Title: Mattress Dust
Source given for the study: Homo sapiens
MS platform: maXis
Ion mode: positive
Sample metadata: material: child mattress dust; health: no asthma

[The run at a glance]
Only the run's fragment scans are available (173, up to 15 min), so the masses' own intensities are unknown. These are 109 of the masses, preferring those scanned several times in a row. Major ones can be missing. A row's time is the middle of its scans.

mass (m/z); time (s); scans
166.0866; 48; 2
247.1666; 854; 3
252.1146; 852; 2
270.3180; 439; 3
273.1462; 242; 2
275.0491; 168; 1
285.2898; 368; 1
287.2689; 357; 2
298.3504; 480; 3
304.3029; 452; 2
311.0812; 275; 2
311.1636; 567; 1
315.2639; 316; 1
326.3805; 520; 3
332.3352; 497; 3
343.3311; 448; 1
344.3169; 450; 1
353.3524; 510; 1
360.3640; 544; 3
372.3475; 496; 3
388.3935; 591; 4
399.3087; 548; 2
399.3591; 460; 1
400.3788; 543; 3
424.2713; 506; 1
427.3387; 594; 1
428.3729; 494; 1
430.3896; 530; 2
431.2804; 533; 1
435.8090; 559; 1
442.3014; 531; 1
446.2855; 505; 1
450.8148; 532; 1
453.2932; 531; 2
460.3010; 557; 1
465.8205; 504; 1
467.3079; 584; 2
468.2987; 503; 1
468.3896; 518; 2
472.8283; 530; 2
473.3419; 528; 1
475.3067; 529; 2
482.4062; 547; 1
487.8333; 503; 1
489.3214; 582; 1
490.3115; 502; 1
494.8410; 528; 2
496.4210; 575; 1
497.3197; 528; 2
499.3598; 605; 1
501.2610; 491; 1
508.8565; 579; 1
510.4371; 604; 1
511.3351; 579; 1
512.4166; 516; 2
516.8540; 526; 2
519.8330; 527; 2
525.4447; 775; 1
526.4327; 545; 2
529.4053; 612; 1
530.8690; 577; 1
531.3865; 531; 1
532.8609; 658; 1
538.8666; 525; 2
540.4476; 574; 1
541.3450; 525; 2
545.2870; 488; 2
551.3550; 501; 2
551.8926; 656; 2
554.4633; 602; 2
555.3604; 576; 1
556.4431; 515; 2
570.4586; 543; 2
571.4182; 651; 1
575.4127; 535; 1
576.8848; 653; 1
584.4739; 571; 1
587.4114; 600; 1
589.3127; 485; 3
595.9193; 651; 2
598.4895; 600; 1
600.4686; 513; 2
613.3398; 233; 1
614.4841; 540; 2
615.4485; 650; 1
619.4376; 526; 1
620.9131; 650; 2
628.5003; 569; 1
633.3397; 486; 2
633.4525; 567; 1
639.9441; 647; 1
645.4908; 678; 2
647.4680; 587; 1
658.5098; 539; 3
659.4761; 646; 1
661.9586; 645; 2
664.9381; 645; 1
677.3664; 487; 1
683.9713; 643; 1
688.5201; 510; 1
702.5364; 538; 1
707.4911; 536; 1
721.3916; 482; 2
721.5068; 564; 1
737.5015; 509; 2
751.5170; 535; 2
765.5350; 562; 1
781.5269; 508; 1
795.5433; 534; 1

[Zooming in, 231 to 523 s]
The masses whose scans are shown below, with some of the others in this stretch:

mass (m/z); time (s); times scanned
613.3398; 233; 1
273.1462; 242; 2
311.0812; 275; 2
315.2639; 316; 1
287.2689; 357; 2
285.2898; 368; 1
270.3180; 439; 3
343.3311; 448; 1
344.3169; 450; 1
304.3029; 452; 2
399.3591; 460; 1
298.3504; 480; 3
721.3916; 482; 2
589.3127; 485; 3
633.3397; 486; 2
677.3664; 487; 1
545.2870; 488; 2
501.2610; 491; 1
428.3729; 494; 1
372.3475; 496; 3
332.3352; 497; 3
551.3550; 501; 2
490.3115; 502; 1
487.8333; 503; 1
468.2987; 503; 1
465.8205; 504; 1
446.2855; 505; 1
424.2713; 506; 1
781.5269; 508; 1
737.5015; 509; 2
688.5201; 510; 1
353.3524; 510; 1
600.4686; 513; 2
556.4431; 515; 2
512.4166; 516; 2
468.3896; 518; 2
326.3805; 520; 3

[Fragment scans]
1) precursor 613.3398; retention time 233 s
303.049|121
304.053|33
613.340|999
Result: Ion formula C26H54NaO14+; adduct and structure open. This ion alone may not settle the call.

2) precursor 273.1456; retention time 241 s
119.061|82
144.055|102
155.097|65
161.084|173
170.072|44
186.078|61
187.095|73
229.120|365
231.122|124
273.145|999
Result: [M+H]+ of C13H16N6O, probably 6-morpholin-4-yl-2-N-phenyl-1,3,5-triazine-2,4-diamine, Nc1nc(Nc2ccccc2)nc(N2CCOCC2)n1.
Possible structures for C13H16N6O [M+H]+ (probability): 6-morpholin-4-yl-2-N-phenyl-1,3,5-triazine-2,4-diamine, Nc1nc(Nc2ccccc2)nc(N2CCOCC2)n1, p=0.74 | none of these, p=0.26
Peak assignments: 119.061 C7H7N2+ (loss of C6H10N4O) | 144.055 C8H6N3+ (loss of C5H11N3O) | 170.072 C10H8N3+ (loss of C3H9N3O) | 186.078 C9H8N5+ from *c1nc(N)nc(Nc2ccccc2)n1 | 229.120 C11H13N6+ (loss of C2H4O) | 231.122 C12H15N4O+ (loss of CH2N2) | 273.145 C13H17N6O+ precursor

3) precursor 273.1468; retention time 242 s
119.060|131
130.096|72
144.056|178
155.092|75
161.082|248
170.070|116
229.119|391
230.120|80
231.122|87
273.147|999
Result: [M+H]+ of C13H16N6O, probably 6-morpholin-4-yl-2-N-phenyl-1,3,5-triazine-2,4-diamine, Nc1nc(Nc2ccccc2)nc(N2CCOCC2)n1.
Possible structures for C13H16N6O [M+H]+ (probability): 6-morpholin-4-yl-2-N-phenyl-1,3,5-triazine-2,4-diamine, Nc1nc(Nc2ccccc2)nc(N2CCOCC2)n1, p=0.75 | none of these, p=0.25
Peak assignments: 119.060 C7H7N2+ (loss of C6H10N4O) | 144.056 C8H6N3+ (loss of C5H11N3O) | 155.092 C6H11N4O+ (loss of C7H6N2) | 161.082 C8H9N4+ (loss of C5H8N2O) | 170.070 C10H8N3+ (loss of C3H9N3O) | 229.119 C11H13N6+ (loss of C2H4O) | 273.147 C13H17N6O+ precursor

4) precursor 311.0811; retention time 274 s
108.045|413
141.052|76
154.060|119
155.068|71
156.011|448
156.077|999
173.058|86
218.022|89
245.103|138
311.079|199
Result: [M+H]+ of C12H14N4O4S, probably Sulfadimethoxine, COc1cc(NS(=O)(=O)c2ccc(N)cc2)nc(OC)n1.
Possible structures for C12H14N4O4S [M+H]+ (probability): Sulfadimethoxine, COc1cc(NS(=O)(=O)c2ccc(N)cc2)nc(OC)n1, p=0.78 | sulphamoprine, COc1cc(OC)nc(NS(=O)(=O)c2ccc(N)cc2)n1, p=0.09 | Sulfadoxine, COc1ncnc(NS(=O)(=O)c2ccc(N)cc2)c1OC, p=0.05 | none of these, p=0.08
Peak assignments: 108.045 C6H6NO+ | 154.060 C6H8N3O2+ from *Nc1cc(OC)nc(OC)n1 | 156.011 C6H6NO2S+ from *S(=O)(=O)c1ccc(N)cc1 | 156.077 C6H10N3O2+ from *Nc1cc(OC)nc(OC)n1 | 218.022 C6H8N3O4S+ from *S(=O)(=O)Nc1cc(OC)nc(OC)n1 | 245.103 C12H13N4O2+ (loss of H2O2S) | 311.079 C12H15N4O4S+ precursor

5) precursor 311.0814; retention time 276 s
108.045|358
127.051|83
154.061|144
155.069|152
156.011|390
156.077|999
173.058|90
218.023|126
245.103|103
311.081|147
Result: [M+H]+ of C12H14N4O4S, probably Sulfadimethoxine, COc1cc(NS(=O)(=O)c2ccc(N)cc2)nc(OC)n1.
Possible structures for C12H14N4O4S [M+H]+ (probability): Sulfadimethoxine, COc1cc(NS(=O)(=O)c2ccc(N)cc2)nc(OC)n1, p=0.79 | sulphamoprine, COc1cc(OC)nc(NS(=O)(=O)c2ccc(N)cc2)n1, p=0.09 | Sulfadoxine, COc1ncnc(NS(=O)(=O)c2ccc(N)cc2)c1OC, p=0.05 | none of these, p=0.07
Peak assignments: 108.045 C6H6NO+ | 127.051 C5H7N2O2+ (loss of C7H8N2O2S) | 154.061 C6H8N3O2+ from *Nc1cc(OC)nc(OC)n1 | 156.011 C6H6NO2S+ from *S(=O)(=O)c1ccc(N)cc1 | 156.077 C6H10N3O2+ from *Nc1cc(OC)nc(OC)n1 | 218.023 C6H8N3O4S+ from *S(=O)(=O)Nc1cc(OC)nc(OC)n1 | 245.103 C12H13N4O2+ (loss of H2O2S) | 311.081 C12H15N4O4S+ precursor

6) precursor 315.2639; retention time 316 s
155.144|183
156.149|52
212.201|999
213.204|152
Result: [M+H]+ of C17H34N2O3; best candidate, uncertain: 2-[3-(decanoylamino)propyl-dimethylazaniumyl]acetate, CCCCCCCCCC(=O)NCCC[N+](C)(C)CC(=O)[O-].
Possible structures for C17H34N2O3 [M+H]+ (probability): 2-[3-(decanoylamino)propyl-dimethylazaniumyl]acetate, CCCCCCCCCC(=O)NCCC[N+](C)(C)CC(=O)[O-], p=0.54 | none of these, p=0.46
Peak assignments: 155.144 C10H19O+ (loss of C7H16N2O2) | 212.201 C13H26NO+ (loss of C4H9NO2)

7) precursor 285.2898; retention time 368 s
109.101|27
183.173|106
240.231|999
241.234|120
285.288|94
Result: [M+H]+ of C17H36N2O; probably N-[3-(Dimethylamino)propyl]dodecanamide, CCCCCCCCCCCC(=O)NCCCN(C)C or a near isomer. Likely class: Fatty Acyls.
Peak assignments: 183.173 C12H23O+ (loss of C5H14N2) | 240.231 C15H30NO+ (loss of C2H7N) | 285.288 C17H37N2O+ precursor

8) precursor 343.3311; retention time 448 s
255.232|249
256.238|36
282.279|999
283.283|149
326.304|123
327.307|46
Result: Ion C20H43N2O2+, likely [M+H]+ of C20H42N2O2; structure open.
Peak assignments: 255.232 C16H31O2+ (loss of C4H12N2) | 282.279 C18H36NO+ (loss of C2H7NO) | 326.304 C20H40NO2+ (loss of NH3)

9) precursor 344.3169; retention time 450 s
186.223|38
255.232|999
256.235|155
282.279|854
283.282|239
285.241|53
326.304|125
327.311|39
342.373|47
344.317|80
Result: Tentative composition C20H42NO3+.
Peak assignments: 255.232 C16H31O2+ (loss of C4H11NO) | 282.279 C18H36NO+ (loss of C2H6O2) | 285.241 C17H33O3+ (loss of C3H9N) | 326.304 C20H40NO2+ (loss of H2O) | 344.317 C20H42NO3+ precursor

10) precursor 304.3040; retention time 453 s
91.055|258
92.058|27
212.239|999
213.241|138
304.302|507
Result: Tentative composition C21H38N+.
Peak assignments: 91.055 C7H7+ | 212.239 C14H30N+ (loss of C7H8) | 304.302 C21H38N+ precursor

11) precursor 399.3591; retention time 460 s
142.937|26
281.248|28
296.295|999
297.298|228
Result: [M+H]+ of C23H46N2O3; probably pendecamaine, CCCCCCCCCCCCCCCC(=O)NCCC[N+](C)(C)CC(=O)[O-] or a near isomer.
Peak assignments: 296.295 C19H38NO+ (loss of C4H9NO2)

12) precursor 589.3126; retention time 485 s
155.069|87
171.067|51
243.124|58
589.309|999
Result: Tentative composition C31H50KO8+. This ion alone may not settle the call.
Peak assignments: 155.069 C8H11O3+ | 171.067 C8H11O4+ | 243.124 C12H19O5+ | 589.309 C31H50KO8+ precursor

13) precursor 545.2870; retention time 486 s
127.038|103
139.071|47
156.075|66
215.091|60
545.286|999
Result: Tentative composition C29H46KO7+. This ion alone may not settle the call.
Peak assignments: 127.038 C6H7O3+ | 215.091 C10H15O5+ | 545.286 C29H46KO7+ precursor

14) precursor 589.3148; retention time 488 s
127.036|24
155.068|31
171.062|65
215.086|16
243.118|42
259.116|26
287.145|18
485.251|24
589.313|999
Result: Formula candidates: C34H46NaO7+, score 0.17. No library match.

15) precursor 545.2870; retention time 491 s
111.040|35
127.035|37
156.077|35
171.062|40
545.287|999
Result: Tentative composition C29H46KO7+. This ion alone may not settle the call.

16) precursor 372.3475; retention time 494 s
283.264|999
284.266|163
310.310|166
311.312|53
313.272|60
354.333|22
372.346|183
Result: Ion C22H46NO3+, likely [M+H]+ of C22H45NO3; structure open.
Possible structures for C22H46NO3 [M]+ (probability): 2-hexadecanoyloxyethyl-(2-hydroxyethyl)-dimethylazanium, CCCCCCCCCCCCCCCC(=O)OCC[N+](C)(C)CCO, p=0.11 | none of these, p=0.89
Peak assignments: 283.264 C18H35O2+ (loss of C4H11NO) | 310.310 C20H40NO+ (loss of C2H6O2) | 313.272 C19H37O3+ (loss of C3H9N) | 372.346 C22H46NO3+ precursor

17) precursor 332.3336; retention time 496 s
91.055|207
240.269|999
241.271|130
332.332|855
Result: [M]+ of C23H42N; a weak lead is dodecyl-[(4-ethylphenyl)methyl]-dimethylazanium, CCCCCCCCCCCC[N+](C)(C)Cc1ccc(CC)cc1 or something close to it. This scan alone may not settle the call.
Peak assignments: 91.055 C7H7+ | 240.269 C16H34N+ (loss of C7H8) | 332.332 C23H42N+ precursor

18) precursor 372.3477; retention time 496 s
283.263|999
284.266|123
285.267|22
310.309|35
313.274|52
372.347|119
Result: [M]+ of C22H46NO3; a weak lead is 2-hexadecanoyloxyethyl-(2-hydroxyethyl)-dimethylazanium, CCCCCCCCCCCCCCCC(=O)OCC[N+](C)(C)CCO or something close to it.
Peak assignments: 283.263 C18H35O2+ (loss of C4H11NO) | 313.274 C19H37O3+ (loss of C3H9N) | 372.347 C22H46NO3+ precursor

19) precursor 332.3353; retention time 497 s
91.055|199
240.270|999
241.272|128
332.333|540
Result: [M]+ of C23H42N; a weak lead is dodecyl-[(4-ethylphenyl)methyl]-dimethylazanium, CCCCCCCCCCCC[N+](C)(C)Cc1ccc(CC)cc1 or something close to it. This scan alone may not settle the call.
Peak assignments: 91.055 C7H7+ | 240.270 C16H34N+ (loss of C7H8) | 332.333 C23H42N+ precursor

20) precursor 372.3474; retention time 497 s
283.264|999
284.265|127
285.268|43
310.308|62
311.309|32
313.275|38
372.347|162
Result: [M]+ of C22H46NO3; a weak lead is 2-hexadecanoyloxyethyl-(2-hydroxyethyl)-dimethylazanium, CCCCCCCCCCCCCCCC(=O)OCC[N+](C)(C)CCO or something close to it. Likely class: Organonitrogen compounds.
Peak assignments: 283.264 C18H35O2+ (loss of C4H11NO) | 310.308 C20H40NO+ (loss of C2H6O2) | 372.347 C22H46NO3+ precursor

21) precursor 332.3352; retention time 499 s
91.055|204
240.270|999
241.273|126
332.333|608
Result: [M]+ of C23H42N; a weak lead is dodecyl-[(4-ethylphenyl)methyl]-dimethylazanium, CCCCCCCCCCCC[N+](C)(C)Cc1ccc(CC)cc1 or something close to it. This scan alone may not settle the call.
Peak assignments: 91.055 C7H7+ | 240.270 C16H34N+ (loss of C7H8) | 332.333 C23H42N+ precursor

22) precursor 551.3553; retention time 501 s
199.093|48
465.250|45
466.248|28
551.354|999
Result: Ion C29H52NaO8+, likely [M+Na]+ of C29H52O8; structure open. Likely class: Benzene and substituted derivatives. This scan alone may not settle the call.
Possible structures for C29H52O8 [M+Na]+ (probability): CCCCCCC(C)(C)c1ccc(OCCOCCOCCOCCOCCOCCOCCO)cc1, p=0.44 | CCC(C)(C)CC(C)(C)c1ccc(OCCOCCOCCOCCOCCOCCOCCO)cc1 (in silico), p=0.03 | none of these, p=0.53
Peak assignments: 199.093 C8H16NaO4+ | 465.250 C23H38NaO8+ (loss of C6H14) | 551.354 C29H52NaO8+ precursor

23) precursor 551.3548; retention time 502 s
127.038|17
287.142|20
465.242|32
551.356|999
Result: Tentative composition C31H51O8+. This scan alone may not settle the call.
Peak assignments: 127.038 C6H7O3+ | 287.142 C21H19O+ | 465.242 C25H37O8+ (loss of C6H14) | 551.356 C31H51O8+ precursor

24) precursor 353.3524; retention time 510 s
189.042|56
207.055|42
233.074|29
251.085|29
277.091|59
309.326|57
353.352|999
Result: Tentative composition C22H45N2O+.

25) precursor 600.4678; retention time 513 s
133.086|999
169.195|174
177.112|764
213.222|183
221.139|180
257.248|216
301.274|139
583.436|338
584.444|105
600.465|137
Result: [M+NH4]+ of C30H62O10; a weak lead is Polidocanol, CCCCCCCCCCCCOCCOCCOCCOCCOCCOCCOCCOCCOCCO or something close to it.
Peak assignments: 169.195 C12H25+ | 213.222 C14H29O+ | 221.139 C10H21O5+ | 257.248 C16H33O2+ | 301.274 C18H37O3+ | 583.436 C30H63O10+ (loss of NH3) | 600.465 C30H66NO10+ precursor

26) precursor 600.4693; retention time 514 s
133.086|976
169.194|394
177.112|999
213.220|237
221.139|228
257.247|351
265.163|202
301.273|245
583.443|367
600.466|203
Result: [M+NH4]+ of C30H62O10; a weak lead is Polidocanol, CCCCCCCCCCCCOCCOCCOCCOCCOCCOCCOCCOCCOCCO or something close to it.
Peak assignments: 169.194 C12H25+ | 213.220 C14H29O+ | 221.139 C10H21O5+ | 257.247 C16H33O2+ | 265.163 C12H25O6+ | 301.273 C18H37O3+ | 583.443 C30H63O10+ (loss of NH3) | 600.466 C30H66NO10+ precursor

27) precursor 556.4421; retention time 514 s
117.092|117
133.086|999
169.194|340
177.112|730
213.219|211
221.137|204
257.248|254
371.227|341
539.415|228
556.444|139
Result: [M+NH4]+ of C28H58O9; a weak lead is Octaethylene glycol monododecyl ether, CCCCCCCCCCCCOCCOCCOCCOCCOCCOCCOCCOCCO or something close to it. Likely class: Organooxygen compounds.
Peak assignments: 117.092 C6H13O2+ | 169.194 C12H25+ | 213.219 C14H29O+ | 221.137 C10H21O5+ | 257.248 C16H33O2+ | 371.227 C16H35O9+ (loss of C12H27N) | 539.415 C28H59O9+ (loss of NH3) | 556.444 C28H62NO9+ precursor

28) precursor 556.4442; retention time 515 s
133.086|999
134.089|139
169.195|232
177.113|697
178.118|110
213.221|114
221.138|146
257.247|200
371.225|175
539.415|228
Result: [M+NH4]+ of C28H58O9; a weak lead is Octaethylene glycol monododecyl ether, CCCCCCCCCCCCOCCOCCOCCOCCOCCOCCOCCOCCO or something close to it.
Peak assignments: 169.195 C12H25+ | 213.221 C14H29O+ | 221.138 C10H21O5+ | 257.247 C16H33O2+ | 371.225 C16H35O9+ (loss of C12H27N) | 539.415 C28H59O9+ (loss of NH3)

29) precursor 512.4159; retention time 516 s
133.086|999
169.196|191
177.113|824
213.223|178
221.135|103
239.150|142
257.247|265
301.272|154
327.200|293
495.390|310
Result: [M+NH4]+ of C26H54O8; a weak lead is Dodecylheptaglycol, CCCCCCCCCCCCOCCOCCOCCOCCOCCOCCOCCO or something close to it.
Peak assignments: 169.196 C12H25+ | 213.223 C14H29O+ | 239.150 C10H23O6+ | 257.247 C16H33O2+ | 327.200 C14H31O8+ (loss of C12H27N) | 495.390 C26H55O8+ (loss of NH3)

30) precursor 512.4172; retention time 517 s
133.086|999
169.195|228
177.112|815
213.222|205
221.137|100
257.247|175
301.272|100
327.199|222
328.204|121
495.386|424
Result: [M+NH4]+ of C26H54O8; a weak lead is Dodecylheptaglycol, CCCCCCCCCCCCOCCOCCOCCOCCOCCOCCOCCO or something close to it.
Peak assignments: 169.195 C12H25+ | 213.222 C14H29O+ | 221.137 C10H21O5+ | 257.247 C16H33O2+ | 327.199 C14H31O8+ (loss of C12H27N) | 495.386 C26H55O8+ (loss of NH3)

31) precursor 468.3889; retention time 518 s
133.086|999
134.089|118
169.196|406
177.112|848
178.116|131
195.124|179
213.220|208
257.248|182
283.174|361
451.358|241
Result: [M+NH4]+ of C24H50O7; a weak lead is Hexaethylene glycol monododecyl ether, CCCCCCCCCCCCOCCOCCOCCOCCOCCOCCO or something close to it.
Peak assignments: 169.196 C12H25+ | 195.124 C8H19O5+ | 213.220 C14H29O+ | 257.248 C16H33O2+ | 283.174 C12H27O7+ (loss of C12H27N) | 451.358 C24H51O7+ (loss of NH3)

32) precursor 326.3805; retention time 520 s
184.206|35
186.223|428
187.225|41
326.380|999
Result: [M]+ of C22H48N; a weak lead is Didecyl-dimethylammonium, CCCCCCCCCC[N+](C)(C)CCCCCCCCCC or something close to it. This scan alone may not settle the call.
Peak assignments: 184.206 C12H26N+ (loss of C10H22) | 186.223 C12H28N+ (loss of C10H20) | 326.380 C22H48N+ precursor

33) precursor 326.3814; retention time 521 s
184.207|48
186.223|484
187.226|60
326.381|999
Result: [M]+ of C22H48N; a weak lead is Didecyl-dimethylammonium, CCCCCCCCCC[N+](C)(C)CCCCCCCCCC or something close to it. This scan alone may not settle the call.
Peak assignments: 184.207 C12H26N+ (loss of C10H22) | 186.223 C12H28N+ (loss of C10H20) | 326.381 C22H48N+ precursor

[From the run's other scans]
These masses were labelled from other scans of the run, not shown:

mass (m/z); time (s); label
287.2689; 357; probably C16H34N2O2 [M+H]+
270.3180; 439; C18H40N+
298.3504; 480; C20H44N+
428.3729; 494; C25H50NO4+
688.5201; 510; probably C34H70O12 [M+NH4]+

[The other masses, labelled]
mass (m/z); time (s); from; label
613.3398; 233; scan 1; probably C26H54NaO14+
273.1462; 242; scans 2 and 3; likely 6-morpholin-4-yl-2-N-phenyl-1,3,5-triazine-2,4-diamine, C13H16N6O [M+H]+
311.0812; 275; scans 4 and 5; likely Sulfadimethoxine, C12H14N4O4S [M+H]+, often an added standard
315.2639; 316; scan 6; tentatively 2-[3-(decanoylamino)propyl-dimethylazaniumyl]acetate, C17H34N2O3 [M+H]+, usually a lab contaminant
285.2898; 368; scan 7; likely N-[3-(Dimethylamino)propyl]dodecanamide or an isomer, C17H36N2O [M+H]+, usually a lab contaminant
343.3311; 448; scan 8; probably C20H42N2O2 [M+H]+
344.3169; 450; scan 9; tentatively C20H42NO3+
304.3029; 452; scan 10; tentatively C21H38N+
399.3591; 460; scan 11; likely pendecamaine or an isomer, C23H46N2O3 [M+H]+, usually a lab contaminant
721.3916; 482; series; likely an ethoxylated polymer, in a series with steps of C2H4O
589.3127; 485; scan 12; tentatively C31H50KO8+, in a PEG-type series, so probably a contaminant
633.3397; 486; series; likely an ethoxylated polymer, in a series with steps of C2H4O
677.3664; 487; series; likely an ethoxylated polymer, in a series with steps of C2H4O
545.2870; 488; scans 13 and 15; tentatively C29H46KO7+, in a PEG-type series, so probably a contaminant
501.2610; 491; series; likely an ethoxylated polymer, in a series with steps of C2H4O
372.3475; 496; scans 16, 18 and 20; tentatively 2-hexadecanoyloxyethyl-(2-hydroxyethyl)-dimethylazanium or an isomer, C22H46NO3 [M]+
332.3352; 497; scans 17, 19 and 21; tentatively dodecyl-[(4-ethylphenyl)methyl]-dimethylazanium or an isomer, C23H42N [M]+, usually a lab contaminant
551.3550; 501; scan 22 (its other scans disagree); probably C29H52O8 [M+Na]+
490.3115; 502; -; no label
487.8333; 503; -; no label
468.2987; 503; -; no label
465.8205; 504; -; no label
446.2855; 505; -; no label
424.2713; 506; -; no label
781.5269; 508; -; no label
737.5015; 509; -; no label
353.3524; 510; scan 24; tentatively C22H45N2O+
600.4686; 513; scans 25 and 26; tentatively Polidocanol or an isomer, C30H62O10 [M+NH4]+, usually a lab contaminant
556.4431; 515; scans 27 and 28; tentatively Octaethylene glycol monododecyl ether or an isomer, C28H58O9 [M+NH4]+, usually a lab contaminant
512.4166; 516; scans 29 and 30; tentatively Dodecylheptaglycol or an isomer, C26H54O8 [M+NH4]+, usually a lab contaminant
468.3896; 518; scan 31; tentatively Hexaethylene glycol monododecyl ether or an isomer, C24H50O7 [M+NH4]+, usually a lab contaminant
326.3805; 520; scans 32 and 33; tentatively Didecyl-dimethylammonium or an isomer, C22H48N [M]+, usually a lab contaminant